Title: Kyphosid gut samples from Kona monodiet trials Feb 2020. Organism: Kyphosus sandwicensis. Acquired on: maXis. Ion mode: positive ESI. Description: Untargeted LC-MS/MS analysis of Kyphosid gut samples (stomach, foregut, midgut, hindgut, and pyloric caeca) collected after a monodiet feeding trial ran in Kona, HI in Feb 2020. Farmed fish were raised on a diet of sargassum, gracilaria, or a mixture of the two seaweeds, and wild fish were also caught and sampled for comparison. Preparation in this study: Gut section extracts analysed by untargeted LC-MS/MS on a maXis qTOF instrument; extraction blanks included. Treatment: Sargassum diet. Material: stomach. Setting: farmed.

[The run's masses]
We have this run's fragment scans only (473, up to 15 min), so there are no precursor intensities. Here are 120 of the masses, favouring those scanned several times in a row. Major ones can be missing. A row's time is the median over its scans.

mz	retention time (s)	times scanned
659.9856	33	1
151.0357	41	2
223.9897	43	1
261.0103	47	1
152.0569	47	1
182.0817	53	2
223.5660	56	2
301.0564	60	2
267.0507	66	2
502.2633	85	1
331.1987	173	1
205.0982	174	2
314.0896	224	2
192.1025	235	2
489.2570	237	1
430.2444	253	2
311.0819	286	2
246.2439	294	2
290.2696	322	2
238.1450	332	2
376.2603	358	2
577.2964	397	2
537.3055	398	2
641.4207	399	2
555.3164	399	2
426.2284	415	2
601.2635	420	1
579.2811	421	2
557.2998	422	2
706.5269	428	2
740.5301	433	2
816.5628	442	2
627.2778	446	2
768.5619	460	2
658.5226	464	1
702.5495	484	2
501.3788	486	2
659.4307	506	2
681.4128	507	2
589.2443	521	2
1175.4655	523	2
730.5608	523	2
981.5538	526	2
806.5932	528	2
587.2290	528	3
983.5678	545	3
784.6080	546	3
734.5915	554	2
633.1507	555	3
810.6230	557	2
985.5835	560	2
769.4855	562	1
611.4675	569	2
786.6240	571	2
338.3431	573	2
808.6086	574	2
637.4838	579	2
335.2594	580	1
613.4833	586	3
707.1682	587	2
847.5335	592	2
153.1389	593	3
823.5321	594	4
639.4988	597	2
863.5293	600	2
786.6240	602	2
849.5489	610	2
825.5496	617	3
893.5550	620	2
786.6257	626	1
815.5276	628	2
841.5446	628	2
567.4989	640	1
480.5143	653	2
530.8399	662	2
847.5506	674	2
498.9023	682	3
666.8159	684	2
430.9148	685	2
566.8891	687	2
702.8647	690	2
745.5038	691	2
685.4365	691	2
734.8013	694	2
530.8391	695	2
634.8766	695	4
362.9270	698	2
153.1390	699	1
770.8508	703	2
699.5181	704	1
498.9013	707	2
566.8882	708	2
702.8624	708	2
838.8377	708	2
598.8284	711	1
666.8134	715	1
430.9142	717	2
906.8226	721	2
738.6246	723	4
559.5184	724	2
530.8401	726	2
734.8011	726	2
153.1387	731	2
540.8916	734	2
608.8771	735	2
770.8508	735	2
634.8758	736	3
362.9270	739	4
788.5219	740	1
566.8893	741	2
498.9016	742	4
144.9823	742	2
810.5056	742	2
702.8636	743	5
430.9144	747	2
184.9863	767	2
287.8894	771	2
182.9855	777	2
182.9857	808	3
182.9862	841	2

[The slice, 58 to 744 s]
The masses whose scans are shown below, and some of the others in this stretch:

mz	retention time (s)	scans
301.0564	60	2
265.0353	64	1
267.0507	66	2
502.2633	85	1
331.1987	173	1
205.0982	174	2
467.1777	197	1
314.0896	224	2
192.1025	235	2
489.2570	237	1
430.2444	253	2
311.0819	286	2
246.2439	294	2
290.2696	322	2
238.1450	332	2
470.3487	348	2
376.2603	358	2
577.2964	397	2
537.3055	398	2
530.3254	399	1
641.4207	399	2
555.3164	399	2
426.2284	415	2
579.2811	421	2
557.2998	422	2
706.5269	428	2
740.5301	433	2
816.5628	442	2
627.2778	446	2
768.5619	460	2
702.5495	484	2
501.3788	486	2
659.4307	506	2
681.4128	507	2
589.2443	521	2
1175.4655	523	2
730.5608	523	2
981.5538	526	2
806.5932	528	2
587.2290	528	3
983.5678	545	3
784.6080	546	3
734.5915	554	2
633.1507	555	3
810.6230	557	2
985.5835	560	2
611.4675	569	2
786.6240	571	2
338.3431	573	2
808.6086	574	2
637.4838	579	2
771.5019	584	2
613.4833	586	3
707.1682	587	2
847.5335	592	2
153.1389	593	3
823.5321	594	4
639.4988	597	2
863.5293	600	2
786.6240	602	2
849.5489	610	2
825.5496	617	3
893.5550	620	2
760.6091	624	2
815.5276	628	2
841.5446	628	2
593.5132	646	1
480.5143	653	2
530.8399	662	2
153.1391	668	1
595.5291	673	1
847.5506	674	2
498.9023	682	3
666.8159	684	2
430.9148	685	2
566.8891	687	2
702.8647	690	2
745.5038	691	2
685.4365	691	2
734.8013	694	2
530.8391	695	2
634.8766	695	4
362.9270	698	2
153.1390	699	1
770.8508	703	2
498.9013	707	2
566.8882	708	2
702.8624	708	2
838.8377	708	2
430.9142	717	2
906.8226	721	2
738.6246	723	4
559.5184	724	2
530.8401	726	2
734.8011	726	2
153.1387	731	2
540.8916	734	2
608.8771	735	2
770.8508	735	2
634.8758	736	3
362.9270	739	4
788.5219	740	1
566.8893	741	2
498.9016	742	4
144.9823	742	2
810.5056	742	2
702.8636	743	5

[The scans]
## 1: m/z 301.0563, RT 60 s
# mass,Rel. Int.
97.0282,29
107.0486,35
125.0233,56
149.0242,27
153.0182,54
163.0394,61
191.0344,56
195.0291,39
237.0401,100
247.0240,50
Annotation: Ion C12H13O9+, likely [M+H]+ of C12H12O9; structure open. Estimated probability 0.78.
Assigned peaks:
m/z 97.0282 C5H5O2+
m/z 107.0486 C7H7O+
m/z 125.0233 C6H5O3+
m/z 153.0182 C7H5O4+
m/z 163.0394 C9H7O3+
m/z 191.0344 C10H7O4+
m/z 195.0291 C9H7O5+
m/z 237.0401 C11H9O6+
m/z 247.0240 C12H7O6+

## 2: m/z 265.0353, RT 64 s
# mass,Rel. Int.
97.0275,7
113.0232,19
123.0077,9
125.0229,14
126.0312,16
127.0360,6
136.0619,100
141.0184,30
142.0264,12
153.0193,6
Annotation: Elutes with scan 1, and together they fit one molecule, C12H12O9, as [M+H]+ there and [M+H-2H2O]+ here. So this ion is probably C12H9O7+.

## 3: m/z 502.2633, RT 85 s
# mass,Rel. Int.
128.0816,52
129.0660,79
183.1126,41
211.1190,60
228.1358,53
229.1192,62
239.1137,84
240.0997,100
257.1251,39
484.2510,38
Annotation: Ion C20H36N7O8+, likely [M+H]+ of C20H35N7O8; structure open. Estimated probability 0.92. Class: Polypeptides.
Assigned peaks:
m/z 128.0816 C5H10N3O+
m/z 129.0660 C5H9N2O2+
m/z 183.1126 C9H15N2O2+
m/z 211.1190 C9H15N4O2+
m/z 239.1137 C10H15N4O3+
m/z 240.0997 C11H10N7+
m/z 484.2510 C20H34N7O7+
Structure candidates for C20H35N7O8 [M+H]+, most likely first:
CC(C)C(NC(=O)C(CCC(N)=O)NC(=O)C(CCC(N)=O)NC(=O)C(N)CCC(N)=O)C(=O)O (in silico), p=0.17
other, p=0.83

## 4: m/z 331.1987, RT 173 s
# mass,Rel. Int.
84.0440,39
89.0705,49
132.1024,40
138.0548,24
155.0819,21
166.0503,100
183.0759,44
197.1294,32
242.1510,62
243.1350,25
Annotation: Ion C14H27N4O5+, likely [M+H]+ of C14H26N4O5; structure open. Estimated probability 0.99.
Assigned peaks:
m/z 84.0440 C4H6NO+
m/z 89.0705 C3H9N2O+
m/z 132.1024 C6H14NO2+
m/z 138.0548 C7H8NO2+
m/z 155.0819 C7H11N2O2+
m/z 166.0503 C8H8NO3+
m/z 183.0759 C8H11N2O3+
m/z 243.1350 C14H17N3O+•
Structure candidates for C14H26N4O5 [M+H]+, most likely first:
Ala-Gln-Leu, CC(C)CC(NC(=O)C(CCC(N)=O)NC(=O)C(C)N)C(=O)O, p=0.27
Ala-Gln-Ile, CCC(C)C(NC(=O)C(CCC(N)=O)NC(=O)C(C)N)C(=O)O, p=0.05
other, p=0.68

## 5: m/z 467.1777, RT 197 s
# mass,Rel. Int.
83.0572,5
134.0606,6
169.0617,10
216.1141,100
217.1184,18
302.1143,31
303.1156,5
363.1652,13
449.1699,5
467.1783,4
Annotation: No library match. Tentative formulas, best first: C23H28N2NaO7+ 0.13.

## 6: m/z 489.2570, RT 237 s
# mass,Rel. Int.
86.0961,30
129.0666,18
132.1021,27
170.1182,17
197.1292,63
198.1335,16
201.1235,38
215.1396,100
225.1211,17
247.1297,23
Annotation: Ion C21H37N4O9+, likely [M+H]+ of C21H36N4O9; structure open. Estimated probability 0.97. Class: Polypeptides.
Assigned peaks:
m/z 86.0961 C5H12N+
m/z 129.0666 C5H9N2O2+
m/z 132.1021 C6H14NO2+
m/z 170.1182 C9H16NO2+
m/z 197.1292 C10H17N2O2+
m/z 201.1235 C9H17N2O3+
m/z 215.1396 C10H19N2O3+
m/z 247.1297 C10H19N2O5+

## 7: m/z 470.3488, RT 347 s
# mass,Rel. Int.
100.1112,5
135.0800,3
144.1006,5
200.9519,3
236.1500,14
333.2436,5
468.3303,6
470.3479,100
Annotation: Level 3: LDGTS 16:2 | C26H47NO6 | [M+H]+. Double-bond position and branching are not determined.
Assigned peaks:
m/z 100.1112 C6H14N+
m/z 135.0800 C9H11O+
m/z 236.1500 C10H22NO5+
m/z 470.3479 precursor

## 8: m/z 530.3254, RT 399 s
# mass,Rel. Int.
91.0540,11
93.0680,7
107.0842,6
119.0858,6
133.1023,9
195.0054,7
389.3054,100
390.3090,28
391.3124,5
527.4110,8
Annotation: Best ion formula, uncertain: C25H50NNaO7P+. This scan alone may not settle the call. Estimated probability 0.71.
Assigned peaks:
m/z 91.0540 C7H7+
m/z 119.0858 C9H11+

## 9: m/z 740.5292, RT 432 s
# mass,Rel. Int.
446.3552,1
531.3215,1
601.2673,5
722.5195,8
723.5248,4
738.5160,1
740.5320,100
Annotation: Best ion formula, uncertain: C41H74NO10+. This scan alone may not settle the call. Estimated probability 0.72.
Assigned peaks:
m/z 722.5195 C41H72NO9+
m/z 740.5320 precursor
Structure candidates for C41H73NO10 [M+H]+, most likely first:
CCCCOC1CC(N2CCOCC2)C(OCCCC)CC1CCC1CCC(O)C2C(O)C3C(O)C4C(O)C(C(C)O)C(O)CC4C(O)C3C(C)C12, p=0.09
CC(C(O)C(O)C(O)C(O)C(O)COC1C(N)C(O)C(O)C1(O)CO)C1CCC2(C)C1CCC1(C)C2CCC2C3(C)CCCC(C)(C)C3CCC21C, p=0.03
other, p=0.88

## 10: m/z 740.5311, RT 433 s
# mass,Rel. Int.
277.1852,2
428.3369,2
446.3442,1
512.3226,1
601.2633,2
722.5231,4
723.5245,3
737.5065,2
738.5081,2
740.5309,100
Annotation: Best ion formula, uncertain: C41H74NO10+.

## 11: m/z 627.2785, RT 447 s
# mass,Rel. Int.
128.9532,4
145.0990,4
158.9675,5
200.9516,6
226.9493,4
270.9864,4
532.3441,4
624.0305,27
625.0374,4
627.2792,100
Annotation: Best ion formula, uncertain: C32H44NaO11+.

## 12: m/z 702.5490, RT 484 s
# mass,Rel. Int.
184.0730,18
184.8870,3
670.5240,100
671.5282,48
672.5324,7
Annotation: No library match. Tentative formulas, best first: C39H76NO9+ 0.15. Precursor loses CH4O to 670.5240.

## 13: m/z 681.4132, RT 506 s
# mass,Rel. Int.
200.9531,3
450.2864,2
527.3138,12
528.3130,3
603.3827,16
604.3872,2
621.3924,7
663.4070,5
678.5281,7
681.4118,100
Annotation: Tentatively Fucoxanthin, CC(=O)OC1CC(C)(C)C(=C=CC(C)=CC=CC(C)=CC=CC=C(C)C=CC=C(C)C(=O)CC23OC2(C)CC(O)CC3(C)C)C(C)(O)C1 (C42H58O6, [M+Na]+). Estimated probability 0.67. Class: Prenol lipids.
Assigned peaks:
m/z 450.2864 C31H39NaO+•
m/z 681.4118 precursor
Structure candidates for C42H58O6 [M+Na]+, most likely first:
Fucoxanthin, CC(=O)OC1CC(C)(C)C(=C=CC(C)=CC=CC(C)=CC=CC=C(C)C=CC=C(C)C(=O)CC23OC2(C)CC(O)CC3(C)C)C(C)(O)C1, p=0.67
CC(=O)OC1CC(C)(C)C(=CCC(C)=CC=CC(C)=CC=CC=C(C)C=CC=C(C)C(=O)CC23OC2(C)CC(O)C2CC23C)C(C)(O)C1, p=0.06
CC(=O)OC1CC(C)(C)C(=CCC(C)=CC=CC(C)=CC=CC=C(C)C=CC=C(C)C(=O)CC23OC2(C)CC(O)CC32CC2)C(C)(O)C1, p=0.05
CC(=O)OC1CC(C)(C)C2(C=CC(C)=CC=CC(C)=CC=CC=C(C)C=CC=C(C)C(=O)CC34OC3(C)CC(O)CC4(C)C)OC2(C)C1, p=0.04
other, p=0.18

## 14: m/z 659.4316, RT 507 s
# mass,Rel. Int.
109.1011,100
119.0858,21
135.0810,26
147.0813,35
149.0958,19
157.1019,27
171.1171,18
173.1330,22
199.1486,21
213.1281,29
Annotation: Elutes with scan 13, and the two masses fit one molecule, C42H58O6, as [M+Na]+ there and [M+H]+ here. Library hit: Fucoxanthin; C42H58O6; [M+H]+; CC(=O)OC1CC(C)(C)C(=C=CC(C)=CC=CC(C)=CC=CC=C(C)C=CC=C(C)C(=O)CC23OC2(C)CC(O)CC3(C)C)C(C)(O)C1. (Lipids and lipid-like molecules > Prenol lipids).
Assigned peaks:
m/z 109.1011 C8H13+
m/z 119.0858 C9H11+
m/z 135.0810 C9H11O+
m/z 149.0958 C10H13O+
m/z 157.1019 C12H13+
m/z 171.1171 C13H15+
m/z 173.1330 C13H17+
m/z 199.1486 C15H19+
m/z 213.1281 C15H17O+

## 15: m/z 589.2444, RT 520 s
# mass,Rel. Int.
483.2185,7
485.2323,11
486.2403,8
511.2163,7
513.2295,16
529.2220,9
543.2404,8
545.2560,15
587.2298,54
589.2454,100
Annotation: Best ion formula, uncertain: C35H33N4O5+. Estimated probability 0.58.
Assigned peaks:
m/z 513.2295 C33H29N4O2+
m/z 529.2220 C33H29N4O3+
m/z 543.2404 C34H31N4O3+
m/z 545.2560 C34H33N4O3+
m/z 589.2454 precursor
Structure candidates for C35H32N4O5 [M+H]+, most likely first:
C=Cc1c(C)c2cc3nc(c4c5[nH]c(cc6nc(cc1[nH]2)C(C)=C6CC)c(C)c5C(=O)C4C(=O)OC)C(C=CC(=O)O)=C3C, p=0.47
other, p=0.53

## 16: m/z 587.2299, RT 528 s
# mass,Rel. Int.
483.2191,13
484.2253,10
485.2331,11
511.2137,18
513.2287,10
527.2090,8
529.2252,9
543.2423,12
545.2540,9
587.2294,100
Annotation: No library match. No confident formula. Precursor loses C2H4O2 to 527.2090, C2H2O3 to 513.2287.

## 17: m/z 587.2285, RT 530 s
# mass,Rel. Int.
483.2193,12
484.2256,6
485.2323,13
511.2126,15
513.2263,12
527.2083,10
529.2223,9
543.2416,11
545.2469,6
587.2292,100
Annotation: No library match. No confident formula. Precursor loses C2H4O2 to 527.2083, C2H2O3 to 513.2263.

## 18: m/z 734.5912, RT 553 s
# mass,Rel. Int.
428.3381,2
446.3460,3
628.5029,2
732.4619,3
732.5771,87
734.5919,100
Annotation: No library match. Tentative formulas, best first: C44H80NO7+ 0.26.

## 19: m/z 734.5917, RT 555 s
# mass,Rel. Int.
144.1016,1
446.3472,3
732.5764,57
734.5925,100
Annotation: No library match. Tentative formulas, best first: C42H81NNaO7+ 0.16.

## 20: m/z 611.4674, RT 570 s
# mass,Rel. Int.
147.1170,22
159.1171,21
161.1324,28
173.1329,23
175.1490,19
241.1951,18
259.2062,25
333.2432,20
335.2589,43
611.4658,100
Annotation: Composition C39H63O5+; not identified further. Estimated probability 0.99.
Assigned peaks:
m/z 147.1170 C11H15+
m/z 159.1171 C12H15+
m/z 161.1324 C12H17+
m/z 173.1329 C13H17+
m/z 241.1951 C18H25+
m/z 259.2062 C18H27O+
m/z 333.2432 C21H33O3+
m/z 335.2589 C21H35O3+
m/z 611.4658 precursor

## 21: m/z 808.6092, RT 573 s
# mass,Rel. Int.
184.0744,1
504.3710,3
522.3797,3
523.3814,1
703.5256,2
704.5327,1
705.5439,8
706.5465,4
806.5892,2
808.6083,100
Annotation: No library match. No confident formula.

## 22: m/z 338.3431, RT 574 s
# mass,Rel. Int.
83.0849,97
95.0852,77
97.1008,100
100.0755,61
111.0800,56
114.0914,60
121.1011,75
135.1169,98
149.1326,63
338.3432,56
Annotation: Ion C22H44NO+, likely [M+H]+ of C22H43NO; structure open. Estimated probability 0.97. Class: Fatty Acyls.
Assigned peaks:
m/z 83.0849 C6H11+
m/z 95.0852 C7H11+
m/z 97.1008 C7H13+
m/z 100.0755 C5H10NO+
m/z 111.0800 C7H11O+
m/z 114.0914 C6H12NO+
m/z 121.1011 C9H13+
m/z 135.1169 C10H15+
m/z 149.1326 C11H17+
m/z 338.3432 precursor

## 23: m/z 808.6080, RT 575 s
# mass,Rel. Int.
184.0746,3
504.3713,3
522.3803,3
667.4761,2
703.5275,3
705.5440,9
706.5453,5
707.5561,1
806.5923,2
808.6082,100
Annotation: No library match. No confident formula.

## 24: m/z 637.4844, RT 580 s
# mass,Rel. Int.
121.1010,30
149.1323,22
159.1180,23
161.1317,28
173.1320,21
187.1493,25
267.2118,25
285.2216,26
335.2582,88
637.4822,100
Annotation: Ion C41H65O5+, likely [M+H]+ of C41H64O5; structure open. Estimated probability 0.88. Class: Glycerolipids.
Assigned peaks:
m/z 121.1010 C9H13+
m/z 149.1323 C11H17+
m/z 161.1317 C12H17+
m/z 173.1320 C13H17+
m/z 267.2118 C20H27+
m/z 285.2216 C20H29O+
m/z 335.2582 C21H35O3+
m/z 637.4822 precursor

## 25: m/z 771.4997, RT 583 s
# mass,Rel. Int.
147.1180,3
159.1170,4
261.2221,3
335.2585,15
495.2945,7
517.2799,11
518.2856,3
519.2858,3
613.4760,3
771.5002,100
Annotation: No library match. No confident formula. Small ions: 159.1170 C12H15+.

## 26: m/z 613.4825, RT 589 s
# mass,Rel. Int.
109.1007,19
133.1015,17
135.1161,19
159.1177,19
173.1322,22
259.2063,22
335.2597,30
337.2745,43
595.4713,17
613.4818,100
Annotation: Ion C39H65O5+, likely [M+H]+ of C39H64O5; structure open. Estimated probability 0.95. Class: Glycerolipids.
Assigned peaks:
m/z 109.1007 C8H13+
m/z 133.1015 C10H13+
m/z 135.1161 C10H15+
m/z 173.1322 C13H17+
m/z 259.2063 C18H27O+
m/z 337.2745 C21H37O3+
m/z 595.4713 C39H63O4+
m/z 613.4818 precursor

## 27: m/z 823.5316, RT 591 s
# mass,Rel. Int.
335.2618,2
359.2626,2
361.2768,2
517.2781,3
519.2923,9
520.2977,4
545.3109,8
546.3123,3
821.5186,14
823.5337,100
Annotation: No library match. No confident formula.

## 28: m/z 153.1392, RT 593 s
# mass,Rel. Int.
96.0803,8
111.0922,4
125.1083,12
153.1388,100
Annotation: Composition C9H17N2+; not identified further.

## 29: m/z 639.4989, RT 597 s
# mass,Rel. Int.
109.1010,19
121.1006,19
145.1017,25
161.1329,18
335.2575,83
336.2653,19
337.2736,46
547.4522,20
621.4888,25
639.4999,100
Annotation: Composition C41H67O5+; not identified further. Estimated probability 1.00.
Assigned peaks:
m/z 109.1010 C8H13+
m/z 121.1006 C9H13+
m/z 145.1017 C11H13+
m/z 161.1329 C12H17+
m/z 335.2575 C21H35O3+
m/z 336.2653 C21H36O3+•
m/z 337.2736 C21H37O3+
m/z 547.4522 C38H59O2+
m/z 621.4888 C41H65O4+
m/z 639.4999 precursor

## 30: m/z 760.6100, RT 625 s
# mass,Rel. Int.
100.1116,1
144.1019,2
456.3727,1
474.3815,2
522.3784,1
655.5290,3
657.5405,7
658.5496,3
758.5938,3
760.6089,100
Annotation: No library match. No confident formula. Small ions: 144.1019 C7H14NO2+, 100.1116 C6H14N+.

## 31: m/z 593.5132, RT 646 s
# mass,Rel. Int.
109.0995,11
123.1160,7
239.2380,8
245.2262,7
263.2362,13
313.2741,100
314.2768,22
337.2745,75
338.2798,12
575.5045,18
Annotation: Best ion formula, uncertain: C37H69O5+.
Assigned peaks:
m/z 123.1160 C9H15+
m/z 245.2262 C18H29+
m/z 263.2362 C18H31O+
m/z 313.2741 C19H37O3+
m/z 337.2745 C21H37O3+
m/z 575.5045 C37H67O4+

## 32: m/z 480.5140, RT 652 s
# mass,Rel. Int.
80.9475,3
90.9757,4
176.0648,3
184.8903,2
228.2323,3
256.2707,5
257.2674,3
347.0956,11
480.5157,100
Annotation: Best ion formula, uncertain: C32H66NO+. This scan alone may not settle the call.

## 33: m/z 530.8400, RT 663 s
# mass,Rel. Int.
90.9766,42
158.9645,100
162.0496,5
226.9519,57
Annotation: Probably not a sample metabolite as such: salt cluster ion, C5H9O12Cl2Na7K+. Estimated probability 0.85.

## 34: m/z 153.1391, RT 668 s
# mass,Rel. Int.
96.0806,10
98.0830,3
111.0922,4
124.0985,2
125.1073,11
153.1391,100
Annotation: Composition C9H17N2+; not identified further. Estimated probability 1.00.
Assigned peaks:
m/z 96.0806 C6H10N+
m/z 111.0922 C6H11N2+
m/z 125.1073 C7H13N2+
m/z 153.1391 precursor

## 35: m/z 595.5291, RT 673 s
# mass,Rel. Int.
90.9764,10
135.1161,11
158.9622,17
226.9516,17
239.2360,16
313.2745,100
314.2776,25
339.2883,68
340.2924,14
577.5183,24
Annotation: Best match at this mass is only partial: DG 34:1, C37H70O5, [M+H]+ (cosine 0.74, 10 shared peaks). Tentative formulas, best first: C37H71O5+ 0.95. If right, neutral C37H70O5, [M+H]+. Assuming C37H71O5+: assigned ions: 577.5183 C37H69O4+, 339.2883 C21H39O3+, 313.2745 C19H37O3+, 239.2360 C16H31O+, 135.1161 C10H15+. Precursor loses H2O to 577.5183.

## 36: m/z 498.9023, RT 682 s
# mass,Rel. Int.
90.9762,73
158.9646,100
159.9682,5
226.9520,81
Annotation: Likely salt cluster ion. Estimated probability 0.96.

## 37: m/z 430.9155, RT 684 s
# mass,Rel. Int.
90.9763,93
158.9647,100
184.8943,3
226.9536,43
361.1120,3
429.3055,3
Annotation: Likely salt cluster ion. Estimated probability 0.84.

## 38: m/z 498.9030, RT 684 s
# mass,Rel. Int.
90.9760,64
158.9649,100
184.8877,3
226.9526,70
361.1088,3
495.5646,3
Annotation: Likely salt cluster ion. Estimated probability 0.96.

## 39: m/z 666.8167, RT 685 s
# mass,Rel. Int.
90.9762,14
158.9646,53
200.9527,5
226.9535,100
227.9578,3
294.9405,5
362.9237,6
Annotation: Likely inorganic or metal-containing ion. Estimated probability 0.80.

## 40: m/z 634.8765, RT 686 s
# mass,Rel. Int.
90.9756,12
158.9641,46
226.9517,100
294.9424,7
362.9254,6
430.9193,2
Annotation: Likely salt cluster ion. Estimated probability 0.80.

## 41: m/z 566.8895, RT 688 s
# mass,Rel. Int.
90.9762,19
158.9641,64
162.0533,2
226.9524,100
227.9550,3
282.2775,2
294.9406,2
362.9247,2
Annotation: Likely salt cluster ion. Estimated probability 0.80.

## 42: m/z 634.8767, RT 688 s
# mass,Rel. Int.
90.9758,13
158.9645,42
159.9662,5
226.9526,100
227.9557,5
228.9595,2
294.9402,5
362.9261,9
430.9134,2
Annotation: Likely salt cluster ion. Estimated probability 0.80.

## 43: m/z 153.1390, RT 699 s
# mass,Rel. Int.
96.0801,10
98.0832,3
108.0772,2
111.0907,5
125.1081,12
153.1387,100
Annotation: Composition C9H17N2+; not identified further. Estimated probability 1.00. Class: Azepanes.
Assigned peaks:
m/z 96.0801 C6H10N+
m/z 111.0907 C6H11N2+
m/z 125.1081 C7H13N2+
m/z 153.1387 precursor

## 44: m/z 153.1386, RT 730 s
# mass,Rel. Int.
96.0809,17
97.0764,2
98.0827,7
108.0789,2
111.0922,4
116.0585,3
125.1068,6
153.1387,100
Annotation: Composition C9H17N2+; not identified further. Estimated probability 1.00. Class: Azepanes.
Assigned peaks:
m/z 96.0809 C6H10N+
m/z 97.0764 C5H9N2+
m/z 111.0922 C6H11N2+
m/z 125.1068 C7H13N2+
m/z 153.1387 precursor

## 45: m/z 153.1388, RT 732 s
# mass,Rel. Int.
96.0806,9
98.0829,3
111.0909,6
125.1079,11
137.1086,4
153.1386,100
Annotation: Composition C9H17N2+; not identified further. Estimated probability 1.00. Class: Azepanes.
Assigned peaks:
m/z 96.0806 C6H10N+
m/z 111.0909 C6H11N2+
m/z 125.1079 C7H13N2+
m/z 153.1386 precursor

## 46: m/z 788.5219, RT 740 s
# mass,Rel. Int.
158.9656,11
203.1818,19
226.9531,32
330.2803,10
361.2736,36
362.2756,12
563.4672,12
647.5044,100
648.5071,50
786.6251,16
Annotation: phosphatidylethanolamine; PE 40:8; C45H74NO8P; [M+H]+. Only the total of carbons and double bonds is known.
Assigned peaks:
m/z 330.2803 C22H36NO+
m/z 361.2736 C23H37O3+
m/z 563.4672 C35H63O5+
m/z 647.5044 C43H67O4+

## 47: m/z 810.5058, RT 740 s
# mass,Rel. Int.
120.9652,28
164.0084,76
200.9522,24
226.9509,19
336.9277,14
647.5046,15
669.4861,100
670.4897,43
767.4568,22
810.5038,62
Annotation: Appears at about the same time as scan 46, and together they fit one molecule, C45H74NO8P, as [M+H]+ there and [M+Na]+ here. The ion is then C45H74NNaO8P+.
Assigned peaks:
m/z 164.0084 C2H8NNaO4P+
m/z 647.5046 C43H67O4+
m/z 767.4568 C43H69NaO8P+
m/z 810.5038 precursor

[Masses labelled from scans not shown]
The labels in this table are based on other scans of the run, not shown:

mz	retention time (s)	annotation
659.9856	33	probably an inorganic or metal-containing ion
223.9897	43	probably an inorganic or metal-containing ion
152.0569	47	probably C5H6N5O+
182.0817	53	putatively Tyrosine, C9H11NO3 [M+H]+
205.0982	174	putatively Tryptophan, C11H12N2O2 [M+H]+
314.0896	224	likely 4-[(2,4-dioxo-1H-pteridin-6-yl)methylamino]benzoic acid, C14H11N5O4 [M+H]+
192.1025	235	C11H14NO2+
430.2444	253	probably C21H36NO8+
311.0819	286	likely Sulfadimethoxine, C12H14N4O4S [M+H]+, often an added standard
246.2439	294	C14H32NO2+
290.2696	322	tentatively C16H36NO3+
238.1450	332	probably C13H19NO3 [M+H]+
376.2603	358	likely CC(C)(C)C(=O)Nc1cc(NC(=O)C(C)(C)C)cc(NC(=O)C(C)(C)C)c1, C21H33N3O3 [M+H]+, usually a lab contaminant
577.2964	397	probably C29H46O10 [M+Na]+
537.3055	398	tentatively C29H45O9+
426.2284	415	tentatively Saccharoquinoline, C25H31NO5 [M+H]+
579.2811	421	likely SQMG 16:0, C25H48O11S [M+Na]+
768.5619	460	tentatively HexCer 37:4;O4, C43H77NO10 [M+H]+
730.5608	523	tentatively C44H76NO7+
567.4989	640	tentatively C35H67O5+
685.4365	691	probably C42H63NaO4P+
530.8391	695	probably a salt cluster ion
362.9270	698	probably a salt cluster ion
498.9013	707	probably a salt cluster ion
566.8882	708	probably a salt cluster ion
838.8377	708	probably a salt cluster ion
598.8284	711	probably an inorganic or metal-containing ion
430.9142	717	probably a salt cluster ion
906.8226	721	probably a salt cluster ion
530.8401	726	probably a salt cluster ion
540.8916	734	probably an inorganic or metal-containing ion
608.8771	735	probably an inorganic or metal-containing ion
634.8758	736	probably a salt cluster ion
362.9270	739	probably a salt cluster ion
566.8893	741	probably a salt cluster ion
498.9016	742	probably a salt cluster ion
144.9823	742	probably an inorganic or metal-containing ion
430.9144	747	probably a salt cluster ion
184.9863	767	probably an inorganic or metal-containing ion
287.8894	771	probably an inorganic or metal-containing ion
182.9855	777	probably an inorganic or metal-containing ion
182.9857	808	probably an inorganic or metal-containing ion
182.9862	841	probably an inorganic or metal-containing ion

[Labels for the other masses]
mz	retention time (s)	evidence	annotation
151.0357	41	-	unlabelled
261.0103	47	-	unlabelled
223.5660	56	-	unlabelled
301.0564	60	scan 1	probably C12H12O9 [M+H]+
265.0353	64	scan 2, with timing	probably [M+H-2H2O]+ of the molecule that gives 301.0564 (C12H12O9)
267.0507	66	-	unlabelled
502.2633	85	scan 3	probably C20H35N7O8 [M+H]+
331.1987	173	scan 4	probably C14H26N4O5 [M+H]+
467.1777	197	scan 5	unlabelled
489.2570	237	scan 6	probably C21H36N4O9 [M+H]+
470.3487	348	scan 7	LDGTS 16:2, C26H47NO6 [M+H]+
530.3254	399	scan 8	tentatively C25H50NNaO7P+
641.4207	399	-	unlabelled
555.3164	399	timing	probably [M+H]+ of the molecule that gives 577.2964 (C29H46O10)
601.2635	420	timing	probably [M+2Na-H]+ of the molecule that gives 579.2811 (likely SQMG 16:0)
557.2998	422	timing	probably [M+H]+ of the molecule that gives 579.2811 (likely SQMG 16:0)
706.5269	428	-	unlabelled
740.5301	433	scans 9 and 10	tentatively C41H74NO10+
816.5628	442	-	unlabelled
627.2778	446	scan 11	tentatively C32H44NaO11+
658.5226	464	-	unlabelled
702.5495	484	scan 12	unlabelled
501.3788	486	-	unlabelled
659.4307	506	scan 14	putatively Fucoxanthin, C42H58O6 [M+H]+
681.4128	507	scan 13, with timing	probably [M+Na]+ of the molecule that gives 659.4307 (putatively Fucoxanthin)
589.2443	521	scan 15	tentatively C35H33N4O5+
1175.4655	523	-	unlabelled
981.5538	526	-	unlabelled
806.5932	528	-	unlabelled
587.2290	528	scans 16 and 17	unlabelled
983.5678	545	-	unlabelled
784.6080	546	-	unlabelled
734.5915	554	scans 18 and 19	unlabelled
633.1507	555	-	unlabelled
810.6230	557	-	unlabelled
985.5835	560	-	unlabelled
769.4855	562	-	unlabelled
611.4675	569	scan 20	C39H63O5+
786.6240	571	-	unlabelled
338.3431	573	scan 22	probably C22H43NO [M+H]+
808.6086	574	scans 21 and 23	unlabelled
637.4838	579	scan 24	probably C41H64O5 [M+H]+
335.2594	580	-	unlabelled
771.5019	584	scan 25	unlabelled
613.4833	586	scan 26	probably C39H64O5 [M+H]+
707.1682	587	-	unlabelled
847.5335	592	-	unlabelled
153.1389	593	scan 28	probably C9H17N2+
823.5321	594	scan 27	unlabelled
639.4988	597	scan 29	C41H67O5+
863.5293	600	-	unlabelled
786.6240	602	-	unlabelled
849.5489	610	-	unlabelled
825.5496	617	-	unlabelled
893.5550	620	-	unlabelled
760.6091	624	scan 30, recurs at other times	unlabelled (perhaps background, or a peak's tail)
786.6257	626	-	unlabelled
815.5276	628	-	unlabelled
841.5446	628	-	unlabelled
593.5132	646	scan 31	tentatively C37H69O5+
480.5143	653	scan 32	tentatively C32H66NO+
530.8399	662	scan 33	probably a salt cluster ion
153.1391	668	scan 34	C9H17N2+
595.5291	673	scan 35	unlabelled
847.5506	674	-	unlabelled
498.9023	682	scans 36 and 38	probably a salt cluster ion
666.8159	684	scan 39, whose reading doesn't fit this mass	unlabelled
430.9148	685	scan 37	probably a salt cluster ion
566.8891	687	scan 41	probably a salt cluster ion
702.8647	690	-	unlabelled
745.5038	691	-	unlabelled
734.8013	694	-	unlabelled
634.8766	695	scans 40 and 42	probably a salt cluster ion
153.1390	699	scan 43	C9H17N2+
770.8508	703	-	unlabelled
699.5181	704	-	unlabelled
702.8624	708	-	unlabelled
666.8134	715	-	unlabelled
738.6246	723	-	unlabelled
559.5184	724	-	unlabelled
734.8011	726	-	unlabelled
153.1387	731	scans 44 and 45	C9H17N2+
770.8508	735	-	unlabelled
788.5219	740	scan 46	PE 40:8, C45H74NO8P [M+H]+
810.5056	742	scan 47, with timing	probably [M+Na]+ of the molecule that gives 788.5219 (PE 40:8)
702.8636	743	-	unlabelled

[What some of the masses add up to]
- At 60 s, 2 masses probably come from one molecule, C12H12O9: 301.0564 [M+H]+ and 265.0353 [M+H-2H2O]+.
- At 397 s, 2 masses probably come from one molecule, C29H46O10: 577.2964 [M+Na]+ and 555.3164 [M+H]+.
- At 421 s, 3 masses probably come from one molecule, likely SQMG 16:0 (C25H48O11S): 579.2811 [M+Na]+, 557.2998 [M+H]+ and 601.2635 [M+2Na-H]+.
- At 506 s, 2 masses probably come from one molecule, putatively Fucoxanthin (C42H58O6): 659.4307 [M+H]+ and 681.4128 [M+Na]+.
- At 740 s, 2 masses probably come from one molecule, PE 40:8 (C45H74NO8P): 788.5219 [M+H]+ and 810.5056 [M+Na]+.